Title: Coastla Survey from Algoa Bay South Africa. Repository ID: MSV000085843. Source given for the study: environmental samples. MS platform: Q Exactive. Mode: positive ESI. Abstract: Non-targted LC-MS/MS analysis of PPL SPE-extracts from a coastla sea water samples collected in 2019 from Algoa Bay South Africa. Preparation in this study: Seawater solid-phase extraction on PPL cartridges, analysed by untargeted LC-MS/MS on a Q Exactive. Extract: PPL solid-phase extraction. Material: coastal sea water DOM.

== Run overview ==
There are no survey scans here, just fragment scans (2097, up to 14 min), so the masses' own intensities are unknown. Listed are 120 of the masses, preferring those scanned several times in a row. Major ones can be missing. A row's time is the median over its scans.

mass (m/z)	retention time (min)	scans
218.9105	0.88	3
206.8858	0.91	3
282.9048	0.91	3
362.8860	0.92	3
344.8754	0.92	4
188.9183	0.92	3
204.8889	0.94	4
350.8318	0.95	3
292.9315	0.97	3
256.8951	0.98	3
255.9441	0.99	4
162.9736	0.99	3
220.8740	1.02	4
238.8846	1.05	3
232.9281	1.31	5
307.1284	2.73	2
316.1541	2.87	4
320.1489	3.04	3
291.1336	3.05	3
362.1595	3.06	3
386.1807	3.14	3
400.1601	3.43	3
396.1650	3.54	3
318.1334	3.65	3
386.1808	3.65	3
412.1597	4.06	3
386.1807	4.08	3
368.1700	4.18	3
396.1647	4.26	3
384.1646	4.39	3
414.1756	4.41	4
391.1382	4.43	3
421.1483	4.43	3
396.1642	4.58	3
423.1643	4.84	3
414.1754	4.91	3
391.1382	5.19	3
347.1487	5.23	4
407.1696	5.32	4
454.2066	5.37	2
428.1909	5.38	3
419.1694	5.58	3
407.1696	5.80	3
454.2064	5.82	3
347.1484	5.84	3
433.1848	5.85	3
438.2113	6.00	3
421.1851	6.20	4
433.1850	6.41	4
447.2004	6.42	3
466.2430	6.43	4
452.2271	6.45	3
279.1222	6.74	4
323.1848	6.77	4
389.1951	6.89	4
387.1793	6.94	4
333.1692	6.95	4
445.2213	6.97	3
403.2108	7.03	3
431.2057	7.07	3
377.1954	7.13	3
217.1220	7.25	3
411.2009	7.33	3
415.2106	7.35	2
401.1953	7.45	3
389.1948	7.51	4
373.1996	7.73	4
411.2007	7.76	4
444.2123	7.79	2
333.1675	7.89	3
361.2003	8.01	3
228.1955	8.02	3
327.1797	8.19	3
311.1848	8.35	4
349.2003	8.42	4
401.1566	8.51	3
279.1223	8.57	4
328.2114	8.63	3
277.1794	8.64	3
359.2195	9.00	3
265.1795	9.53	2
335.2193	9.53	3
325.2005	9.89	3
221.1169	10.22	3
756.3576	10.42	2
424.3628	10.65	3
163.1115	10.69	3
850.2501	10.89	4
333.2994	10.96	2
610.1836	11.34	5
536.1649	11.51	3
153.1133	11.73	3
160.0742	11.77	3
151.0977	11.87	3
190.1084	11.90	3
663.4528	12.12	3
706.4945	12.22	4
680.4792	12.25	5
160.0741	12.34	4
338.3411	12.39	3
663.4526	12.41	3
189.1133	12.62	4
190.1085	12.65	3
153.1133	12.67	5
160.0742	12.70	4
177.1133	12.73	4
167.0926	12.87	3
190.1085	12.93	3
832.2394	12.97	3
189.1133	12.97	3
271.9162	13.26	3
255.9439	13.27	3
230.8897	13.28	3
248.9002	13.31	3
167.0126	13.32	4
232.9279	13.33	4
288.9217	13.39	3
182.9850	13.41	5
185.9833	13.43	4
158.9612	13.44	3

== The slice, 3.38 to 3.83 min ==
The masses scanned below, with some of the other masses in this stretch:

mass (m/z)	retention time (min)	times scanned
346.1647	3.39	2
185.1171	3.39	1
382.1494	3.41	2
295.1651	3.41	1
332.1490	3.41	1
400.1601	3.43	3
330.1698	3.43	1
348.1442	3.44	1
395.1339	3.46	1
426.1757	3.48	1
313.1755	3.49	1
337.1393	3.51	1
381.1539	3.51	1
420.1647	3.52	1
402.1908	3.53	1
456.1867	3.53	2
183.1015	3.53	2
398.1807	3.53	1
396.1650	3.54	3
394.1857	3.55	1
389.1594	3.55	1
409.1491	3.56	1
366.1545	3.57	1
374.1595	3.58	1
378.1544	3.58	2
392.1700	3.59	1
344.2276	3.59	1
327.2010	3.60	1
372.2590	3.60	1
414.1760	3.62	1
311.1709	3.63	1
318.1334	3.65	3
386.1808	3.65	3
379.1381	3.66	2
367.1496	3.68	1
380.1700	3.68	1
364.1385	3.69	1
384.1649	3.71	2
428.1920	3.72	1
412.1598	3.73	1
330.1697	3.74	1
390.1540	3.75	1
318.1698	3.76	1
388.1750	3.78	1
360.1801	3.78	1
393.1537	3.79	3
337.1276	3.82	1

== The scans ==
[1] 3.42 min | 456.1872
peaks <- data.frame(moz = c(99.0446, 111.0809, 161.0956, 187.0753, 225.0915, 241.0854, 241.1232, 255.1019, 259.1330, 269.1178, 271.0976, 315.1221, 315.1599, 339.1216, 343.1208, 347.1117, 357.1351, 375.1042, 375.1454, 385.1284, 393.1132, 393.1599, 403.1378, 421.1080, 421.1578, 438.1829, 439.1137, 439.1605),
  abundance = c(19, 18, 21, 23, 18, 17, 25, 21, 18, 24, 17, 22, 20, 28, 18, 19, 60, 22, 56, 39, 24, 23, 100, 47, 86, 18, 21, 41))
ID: Low-mass fragments fit 111.0809 C7H11O+, 99.0446 C5H7O2+. No formula scored well. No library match.

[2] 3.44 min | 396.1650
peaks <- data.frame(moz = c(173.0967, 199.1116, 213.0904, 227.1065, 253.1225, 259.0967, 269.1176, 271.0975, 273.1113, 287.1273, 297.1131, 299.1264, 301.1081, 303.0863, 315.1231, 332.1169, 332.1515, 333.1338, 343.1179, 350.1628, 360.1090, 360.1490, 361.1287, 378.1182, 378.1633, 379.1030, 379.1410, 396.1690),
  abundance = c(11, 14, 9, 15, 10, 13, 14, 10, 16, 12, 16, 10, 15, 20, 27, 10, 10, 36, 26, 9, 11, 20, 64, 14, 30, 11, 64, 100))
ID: Precursor loses H2O + NH3 to 361.1287. No formula scored well. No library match.

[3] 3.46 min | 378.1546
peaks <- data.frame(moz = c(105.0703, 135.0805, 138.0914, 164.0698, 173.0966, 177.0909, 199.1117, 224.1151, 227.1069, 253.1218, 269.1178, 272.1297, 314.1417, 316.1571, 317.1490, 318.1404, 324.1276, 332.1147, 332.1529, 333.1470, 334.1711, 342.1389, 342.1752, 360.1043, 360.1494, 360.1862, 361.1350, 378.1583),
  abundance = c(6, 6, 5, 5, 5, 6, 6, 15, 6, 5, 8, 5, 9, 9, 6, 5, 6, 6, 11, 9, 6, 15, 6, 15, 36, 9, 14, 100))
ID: Precursor loses C2H6O to 332.1147. Low-mass fragments fit 138.0914 C8H12NO+, 105.0703 C8H9+. No formula scored well. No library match.

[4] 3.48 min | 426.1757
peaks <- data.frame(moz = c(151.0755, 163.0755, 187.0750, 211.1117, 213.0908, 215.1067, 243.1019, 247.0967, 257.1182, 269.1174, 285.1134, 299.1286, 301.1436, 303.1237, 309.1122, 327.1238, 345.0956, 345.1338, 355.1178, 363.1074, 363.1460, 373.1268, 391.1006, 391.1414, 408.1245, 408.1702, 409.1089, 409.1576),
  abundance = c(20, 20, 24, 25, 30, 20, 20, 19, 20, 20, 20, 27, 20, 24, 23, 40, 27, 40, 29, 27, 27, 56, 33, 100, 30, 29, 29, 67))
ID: Peaks explained: 345.1338 C19H21O6+, 327.1238 C19H19O5+. Ion formula C20H28NO9+; adduct and structure open.
Ranked candidates for C20H24O9 [M+NH4]+:
- Eurycomanone, C=C1C(O)C2(O)OCC34C(CC5C(C)=CC(=O)C(O)C5(C)C23)OC(=O)C(O)C14O, p=25%
- not listed, p=75%

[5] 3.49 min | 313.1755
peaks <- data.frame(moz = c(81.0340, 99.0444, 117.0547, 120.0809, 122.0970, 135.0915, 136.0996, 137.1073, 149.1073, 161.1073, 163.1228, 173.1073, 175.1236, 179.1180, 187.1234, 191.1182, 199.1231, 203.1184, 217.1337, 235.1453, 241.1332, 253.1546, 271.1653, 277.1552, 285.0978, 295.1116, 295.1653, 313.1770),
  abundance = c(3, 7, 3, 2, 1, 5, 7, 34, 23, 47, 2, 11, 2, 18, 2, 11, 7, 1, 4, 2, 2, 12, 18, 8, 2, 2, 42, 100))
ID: Fragment formulas: 295.1653 C15H23N2O4+, 149.1073 C9H13N2+, 137.1073 C8H13N2+. Ion C15H25N2O5+, likely [M+H]+ of C15H24N2O5; structure open. Likely class: Benzene and substituted derivatives.
Ranked candidates for C15H24N2O5 [M+H]+:
- CC(=O)Nc1cc(C)c(C)cc1NCC(O)C(O)C(O)CO (in silico), p=21%
- not listed, p=79%

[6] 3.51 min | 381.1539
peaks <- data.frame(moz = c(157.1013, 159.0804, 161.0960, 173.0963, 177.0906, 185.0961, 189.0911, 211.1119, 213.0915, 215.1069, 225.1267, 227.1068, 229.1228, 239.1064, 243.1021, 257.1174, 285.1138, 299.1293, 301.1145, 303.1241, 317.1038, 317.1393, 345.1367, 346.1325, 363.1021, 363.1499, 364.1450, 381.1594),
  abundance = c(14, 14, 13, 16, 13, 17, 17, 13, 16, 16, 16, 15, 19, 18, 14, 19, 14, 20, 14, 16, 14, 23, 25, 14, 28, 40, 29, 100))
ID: Precursor loses CH2O2 + H2O to 317.1393. Low-mass fragments fit 157.1013 C12H13+. No formula scored well. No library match.

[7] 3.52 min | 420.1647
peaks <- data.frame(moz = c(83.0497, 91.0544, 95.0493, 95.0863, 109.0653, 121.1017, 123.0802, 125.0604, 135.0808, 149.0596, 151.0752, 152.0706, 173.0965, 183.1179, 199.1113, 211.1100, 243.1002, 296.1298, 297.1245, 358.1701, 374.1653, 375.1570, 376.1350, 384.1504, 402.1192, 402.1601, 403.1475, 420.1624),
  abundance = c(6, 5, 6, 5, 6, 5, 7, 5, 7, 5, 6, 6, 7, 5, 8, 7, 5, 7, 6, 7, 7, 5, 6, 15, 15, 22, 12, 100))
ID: Low-mass fragments fit 152.0706 C8H10NO2+, 123.0802 C8H11O+, 109.0653 C7H9O+, 95.0493 C6H7O+, 83.0497 C5H7O+. No formula scored well. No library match.

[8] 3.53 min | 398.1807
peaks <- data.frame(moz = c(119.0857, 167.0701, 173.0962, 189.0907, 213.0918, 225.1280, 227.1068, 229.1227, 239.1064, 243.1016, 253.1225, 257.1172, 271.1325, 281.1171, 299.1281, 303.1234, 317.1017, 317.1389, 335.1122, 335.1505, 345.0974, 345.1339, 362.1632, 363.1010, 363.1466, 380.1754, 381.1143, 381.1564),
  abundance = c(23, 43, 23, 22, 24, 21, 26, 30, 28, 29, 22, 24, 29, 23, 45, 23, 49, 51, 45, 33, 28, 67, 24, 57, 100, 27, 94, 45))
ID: Precursor loses NH3 to 381.1564. Fragment formulas: 381.1564 C19H25O8+, 345.1339 C19H21O6+, 335.1122 C17H19O7+, 317.1389 C18H21O5+, 317.1017 C17H17O6+, 299.1281 C18H19O4+. Ion C19H28NO8+, likely [M+NH4]+ of C19H24O8; structure open.

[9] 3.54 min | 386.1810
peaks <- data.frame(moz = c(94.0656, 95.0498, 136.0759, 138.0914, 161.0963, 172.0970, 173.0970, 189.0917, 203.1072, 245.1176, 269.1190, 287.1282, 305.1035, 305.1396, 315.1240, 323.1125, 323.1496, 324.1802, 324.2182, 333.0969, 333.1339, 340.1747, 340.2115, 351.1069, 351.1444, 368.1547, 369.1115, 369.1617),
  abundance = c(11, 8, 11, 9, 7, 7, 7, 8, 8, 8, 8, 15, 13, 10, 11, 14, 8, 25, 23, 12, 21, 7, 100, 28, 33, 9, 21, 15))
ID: Precursor loses H2O + NH3 to 351.1444. Fragment formulas: 351.1444 C18H23O7+, 324.1802 C17H26NO5+. Ion formula C18H28NO8+; adduct and structure open.

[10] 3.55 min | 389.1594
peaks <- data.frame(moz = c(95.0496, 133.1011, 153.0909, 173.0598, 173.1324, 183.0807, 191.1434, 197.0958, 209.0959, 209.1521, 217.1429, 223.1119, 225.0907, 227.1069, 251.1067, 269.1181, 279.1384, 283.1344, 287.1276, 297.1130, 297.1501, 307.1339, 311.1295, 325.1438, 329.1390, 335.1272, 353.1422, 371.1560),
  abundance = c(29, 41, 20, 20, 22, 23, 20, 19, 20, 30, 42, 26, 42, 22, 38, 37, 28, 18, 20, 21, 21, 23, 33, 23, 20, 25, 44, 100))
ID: Precursor loses C2H4O2 to 329.1390, CH2O2 + H2O to 325.1438, C6H10O5 to 227.1069, C6H12O6 to 209.0959. Low-mass fragments fit 173.1324 C13H17+, 95.0496 C6H7O+. No formula scored well. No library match.

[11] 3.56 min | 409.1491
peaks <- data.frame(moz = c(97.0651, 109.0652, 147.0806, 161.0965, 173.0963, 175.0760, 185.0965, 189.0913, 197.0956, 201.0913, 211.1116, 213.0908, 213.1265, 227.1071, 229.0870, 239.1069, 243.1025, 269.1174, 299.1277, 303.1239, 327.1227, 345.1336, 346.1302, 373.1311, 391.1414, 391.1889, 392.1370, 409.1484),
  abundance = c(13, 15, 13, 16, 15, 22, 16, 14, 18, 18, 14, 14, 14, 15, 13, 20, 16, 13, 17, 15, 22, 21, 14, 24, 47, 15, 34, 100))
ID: Precursor loses CH2O2 + H2O to 345.1336, C6H12O6 to 229.0870. Fragment formulas: 345.1336 C19H21O6+, 327.1227 C19H19O5+, 239.1069 C16H15O2+, 201.0913 C13H13O2+, 197.0956 C14H13O+, 175.0760 C11H11O2+. Ion formula C20H25O9+; adduct and structure open.

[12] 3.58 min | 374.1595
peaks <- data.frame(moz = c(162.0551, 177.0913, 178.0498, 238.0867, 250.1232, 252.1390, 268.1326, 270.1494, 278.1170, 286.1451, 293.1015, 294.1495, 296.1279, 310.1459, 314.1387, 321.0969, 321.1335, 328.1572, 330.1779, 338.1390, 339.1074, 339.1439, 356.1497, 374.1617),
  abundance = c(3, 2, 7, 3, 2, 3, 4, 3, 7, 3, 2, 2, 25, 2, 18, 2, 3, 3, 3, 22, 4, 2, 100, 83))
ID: Peaks explained: 356.1497 C20H22NO5+, 338.1390 C20H20NO4+, 314.1387 C18H20NO4+, 296.1279 C18H18NO3+. Ion C20H24NO6+, likely [M+H]+ of C20H23NO6; structure open.

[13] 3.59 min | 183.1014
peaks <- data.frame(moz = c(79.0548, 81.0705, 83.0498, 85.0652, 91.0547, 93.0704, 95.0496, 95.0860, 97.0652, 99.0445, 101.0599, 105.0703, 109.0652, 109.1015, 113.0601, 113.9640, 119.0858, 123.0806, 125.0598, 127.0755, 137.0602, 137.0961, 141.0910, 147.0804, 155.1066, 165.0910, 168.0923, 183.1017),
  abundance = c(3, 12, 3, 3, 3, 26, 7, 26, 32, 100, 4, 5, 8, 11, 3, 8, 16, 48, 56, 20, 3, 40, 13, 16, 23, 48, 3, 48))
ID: Peaks explained: 165.0910 C10H13O2+, 125.0598 C7H9O2+, 99.0445 C5H7O2+. Ion formula C10H15O3+; adduct and structure open.

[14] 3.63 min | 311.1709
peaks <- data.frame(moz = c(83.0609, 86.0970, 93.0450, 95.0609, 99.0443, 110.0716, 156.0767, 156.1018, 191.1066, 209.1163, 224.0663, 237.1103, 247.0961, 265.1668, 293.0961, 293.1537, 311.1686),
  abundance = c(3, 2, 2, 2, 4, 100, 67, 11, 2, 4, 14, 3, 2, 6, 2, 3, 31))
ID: Fragment formulas: 156.1018 C8H14NO2+, 156.0767 C6H10N3O2+, 110.0716 C5H8N3+. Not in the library, but it fragments like His-C5:0 (CCCCC(=O)NC(Cc1ncc[nH]1)C(=O)O) offset by +71.0371 = +C3H5NO. Likely C14H22N4O4, observed as [M+H]+. The link is tentative.

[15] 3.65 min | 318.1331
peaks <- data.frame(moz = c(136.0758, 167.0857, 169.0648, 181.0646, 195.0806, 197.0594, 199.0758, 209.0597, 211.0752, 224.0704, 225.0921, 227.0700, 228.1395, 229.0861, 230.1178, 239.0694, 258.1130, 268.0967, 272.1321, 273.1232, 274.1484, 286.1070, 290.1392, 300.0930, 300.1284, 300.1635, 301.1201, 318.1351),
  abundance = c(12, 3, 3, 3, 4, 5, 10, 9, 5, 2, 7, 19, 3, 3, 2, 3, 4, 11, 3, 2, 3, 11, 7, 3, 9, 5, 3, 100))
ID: Fragment formulas: 286.1070 C16H16NO4+, 268.0967 C16H14NO3+, 227.0700 C14H11O3+, 209.0597 C14H9O2+, 199.0758 C13H11O2+, 136.0758 C8H10NO+. Ion C17H20NO5+, likely [M+H]+ of C17H19NO5; structure open.
Ranked candidates for C17H19NO5 [M+H]+:
- Haemanthidine, COC1C=CC23c4cc5c(cc4C(O)N(CC2O)C3C1)OCO5, p=18%
- COC1C=CC23c4cc5c(cc4C(O)OC2CNC3C1)OCO5 (in silico), p=3%
- not listed, p=79%

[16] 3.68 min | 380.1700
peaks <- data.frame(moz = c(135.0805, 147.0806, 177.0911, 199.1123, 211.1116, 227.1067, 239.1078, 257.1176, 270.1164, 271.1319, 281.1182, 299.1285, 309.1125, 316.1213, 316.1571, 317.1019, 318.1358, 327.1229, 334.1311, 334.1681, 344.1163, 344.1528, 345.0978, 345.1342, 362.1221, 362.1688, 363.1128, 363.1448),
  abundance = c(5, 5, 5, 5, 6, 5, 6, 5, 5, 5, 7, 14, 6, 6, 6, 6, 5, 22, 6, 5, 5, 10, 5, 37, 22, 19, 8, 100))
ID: Precursor loses NH3 to 363.1448, H2O + NH3 to 345.1342. Formula candidates: C19H26NO7+ 0.90. Assuming C19H26NO7+: peaks explained: 363.1448 C19H23O7+, 345.1342 C19H21O6+. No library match.

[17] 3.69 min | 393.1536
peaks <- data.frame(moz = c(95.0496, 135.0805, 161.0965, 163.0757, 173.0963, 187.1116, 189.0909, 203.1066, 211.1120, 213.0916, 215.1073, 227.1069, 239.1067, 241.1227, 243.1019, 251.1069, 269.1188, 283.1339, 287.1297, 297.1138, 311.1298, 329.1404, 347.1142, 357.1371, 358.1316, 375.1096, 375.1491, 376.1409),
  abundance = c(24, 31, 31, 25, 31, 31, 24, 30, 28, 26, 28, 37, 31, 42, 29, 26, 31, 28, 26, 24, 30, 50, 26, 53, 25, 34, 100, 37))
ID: Precursor loses C6H12O6 to 213.0916. Low-mass fragments fit 95.0496 C6H7O+. No formula scored well. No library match.

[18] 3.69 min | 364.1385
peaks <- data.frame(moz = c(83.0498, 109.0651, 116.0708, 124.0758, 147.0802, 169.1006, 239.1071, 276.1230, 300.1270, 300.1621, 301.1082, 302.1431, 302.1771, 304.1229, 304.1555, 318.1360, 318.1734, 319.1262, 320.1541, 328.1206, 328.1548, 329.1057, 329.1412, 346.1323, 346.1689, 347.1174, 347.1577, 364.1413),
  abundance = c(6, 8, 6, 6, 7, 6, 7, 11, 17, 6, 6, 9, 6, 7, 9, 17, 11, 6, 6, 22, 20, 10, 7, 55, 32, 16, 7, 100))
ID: Fragments: 301.1082 C17H17O5+, 276.1230 C15H18NO4+, 239.1071 C16H15O2+, 147.0802 C10H11O+, 116.0708 C5H10NO2+, 109.0651 C7H9O+. Ion formula probably C18H22NO7+.

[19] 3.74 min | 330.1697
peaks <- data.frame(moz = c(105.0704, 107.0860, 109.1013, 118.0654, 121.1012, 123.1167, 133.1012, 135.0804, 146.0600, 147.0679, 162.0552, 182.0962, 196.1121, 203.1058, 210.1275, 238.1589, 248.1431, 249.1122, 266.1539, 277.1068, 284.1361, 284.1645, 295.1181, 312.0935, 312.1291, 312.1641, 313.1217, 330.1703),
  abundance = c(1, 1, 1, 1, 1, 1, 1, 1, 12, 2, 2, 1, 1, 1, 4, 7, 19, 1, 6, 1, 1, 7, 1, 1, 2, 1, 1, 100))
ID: Assigned product ions: 248.1431 C18H18N+, 146.0600 C9H8NO+. Ion C19H24NO4+, likely [M+H]+ of C19H23NO4; structure open.

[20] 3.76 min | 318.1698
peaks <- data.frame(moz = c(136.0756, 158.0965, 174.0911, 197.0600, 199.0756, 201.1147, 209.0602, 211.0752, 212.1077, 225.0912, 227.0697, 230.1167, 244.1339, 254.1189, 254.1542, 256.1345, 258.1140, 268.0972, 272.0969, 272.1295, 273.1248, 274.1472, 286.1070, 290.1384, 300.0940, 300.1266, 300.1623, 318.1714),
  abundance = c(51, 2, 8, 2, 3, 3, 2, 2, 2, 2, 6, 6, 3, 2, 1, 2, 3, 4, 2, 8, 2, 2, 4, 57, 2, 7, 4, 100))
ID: Assigned ions: 290.1384 C16H20NO4+, 136.0756 C8H10NO+. Ion formula C18H24NO4+; adduct and structure open.

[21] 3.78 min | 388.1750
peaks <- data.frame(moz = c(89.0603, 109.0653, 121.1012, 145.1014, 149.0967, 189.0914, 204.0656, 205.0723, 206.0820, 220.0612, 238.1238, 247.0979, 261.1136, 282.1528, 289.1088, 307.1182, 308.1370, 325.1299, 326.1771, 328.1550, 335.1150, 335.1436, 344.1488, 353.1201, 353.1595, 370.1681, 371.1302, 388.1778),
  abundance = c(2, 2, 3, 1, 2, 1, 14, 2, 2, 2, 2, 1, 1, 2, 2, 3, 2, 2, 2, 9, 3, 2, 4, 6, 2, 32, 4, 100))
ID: Precursor loses C2H4O2 to 328.1550. Assigned product ions: 328.1550 C19H22NO4+, 204.0656 C11H10NO3+. Ion formula probably C21H26NO6+.

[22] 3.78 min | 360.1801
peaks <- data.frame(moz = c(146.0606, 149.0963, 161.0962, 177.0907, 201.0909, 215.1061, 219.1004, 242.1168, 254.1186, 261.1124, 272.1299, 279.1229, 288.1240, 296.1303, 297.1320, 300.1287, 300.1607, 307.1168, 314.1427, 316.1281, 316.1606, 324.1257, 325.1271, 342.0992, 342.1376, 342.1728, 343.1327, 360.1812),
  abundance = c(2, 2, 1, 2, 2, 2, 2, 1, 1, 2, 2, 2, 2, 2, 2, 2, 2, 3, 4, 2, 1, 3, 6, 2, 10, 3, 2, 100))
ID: Precursor loses C2H4O2 to 300.1607. Ion formula probably C20H26NO5+.

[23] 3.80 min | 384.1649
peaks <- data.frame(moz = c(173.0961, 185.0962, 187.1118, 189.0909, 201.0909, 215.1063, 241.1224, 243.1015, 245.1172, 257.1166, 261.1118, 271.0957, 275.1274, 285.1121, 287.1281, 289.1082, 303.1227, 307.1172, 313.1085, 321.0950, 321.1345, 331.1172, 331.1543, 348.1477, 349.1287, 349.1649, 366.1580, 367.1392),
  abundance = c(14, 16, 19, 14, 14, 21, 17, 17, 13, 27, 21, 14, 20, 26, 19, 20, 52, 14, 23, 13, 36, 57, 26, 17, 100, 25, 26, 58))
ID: Peaks explained: 367.1392 C18H23O8+, 349.1287 C18H21O7+, 331.1172 C18H19O6+, 303.1227 C17H19O5+. Ion formula C18H26NO8+; adduct and structure open.

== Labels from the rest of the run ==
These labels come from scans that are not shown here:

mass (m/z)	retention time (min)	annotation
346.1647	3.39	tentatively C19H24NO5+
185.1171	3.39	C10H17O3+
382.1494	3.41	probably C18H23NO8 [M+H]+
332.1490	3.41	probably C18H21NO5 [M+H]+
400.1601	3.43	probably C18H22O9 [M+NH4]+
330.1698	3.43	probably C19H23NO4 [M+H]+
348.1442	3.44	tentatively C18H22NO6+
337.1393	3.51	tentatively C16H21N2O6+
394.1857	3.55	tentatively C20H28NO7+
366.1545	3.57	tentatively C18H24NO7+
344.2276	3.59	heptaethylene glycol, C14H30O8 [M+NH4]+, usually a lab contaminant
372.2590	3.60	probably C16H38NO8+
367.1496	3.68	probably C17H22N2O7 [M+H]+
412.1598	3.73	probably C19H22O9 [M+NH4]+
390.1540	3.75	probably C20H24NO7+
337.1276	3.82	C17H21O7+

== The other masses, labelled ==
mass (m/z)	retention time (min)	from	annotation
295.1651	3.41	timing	probably [M+H-H2O]+ of the molecule that gives 313.1755 (C15H24N2O5)
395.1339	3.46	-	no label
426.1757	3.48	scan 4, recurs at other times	C20H28NO9+ (perhaps background, or a peak's tail)
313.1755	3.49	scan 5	probably C15H24N2O5 [M+H]+
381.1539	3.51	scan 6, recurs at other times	no label (perhaps background, or a peak's tail)
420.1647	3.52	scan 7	no label
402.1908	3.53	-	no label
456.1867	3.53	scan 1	no label
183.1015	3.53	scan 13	C10H15O3+
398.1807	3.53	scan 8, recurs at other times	probably C19H24O8 [M+NH4]+ (perhaps background, or a peak's tail)
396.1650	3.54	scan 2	no label
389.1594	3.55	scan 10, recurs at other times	no label (perhaps background, or a peak's tail)
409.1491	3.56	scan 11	C20H25O9+
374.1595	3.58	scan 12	probably C20H23NO6 [M+H]+
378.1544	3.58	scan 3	no label
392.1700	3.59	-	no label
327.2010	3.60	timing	probably [M+H]+ of the molecule that gives 344.2276 (heptaethylene glycol), usually a lab contaminant
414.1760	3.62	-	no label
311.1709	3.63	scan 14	probably C14H22N4O4 [M+H]+
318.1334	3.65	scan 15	probably C17H19NO5 [M+H]+
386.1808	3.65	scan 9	probably C18H28NO8+
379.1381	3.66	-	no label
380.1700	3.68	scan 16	no label
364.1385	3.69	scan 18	tentatively C18H22NO7+
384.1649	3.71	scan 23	C18H26NO8+
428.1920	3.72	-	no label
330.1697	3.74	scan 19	probably C19H23NO4 [M+H]+
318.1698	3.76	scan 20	C18H24NO4+
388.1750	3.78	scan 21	tentatively C21H26NO6+
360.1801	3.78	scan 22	tentatively C20H26NO5+
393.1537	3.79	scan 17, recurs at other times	no label (perhaps background, or a peak's tail)

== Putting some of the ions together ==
- At 3.49 min, 2 masses probably come from one molecule, C15H24N2O5: 313.1755 [M+H]+ and 295.1651 [M+H-H2O]+.
- At 3.59 min, 2 masses probably come from one molecule, heptaethylene glycol (C14H30O8), usually a lab contaminant: 344.2276 [M+NH4]+ and 327.2010 [M+H]+.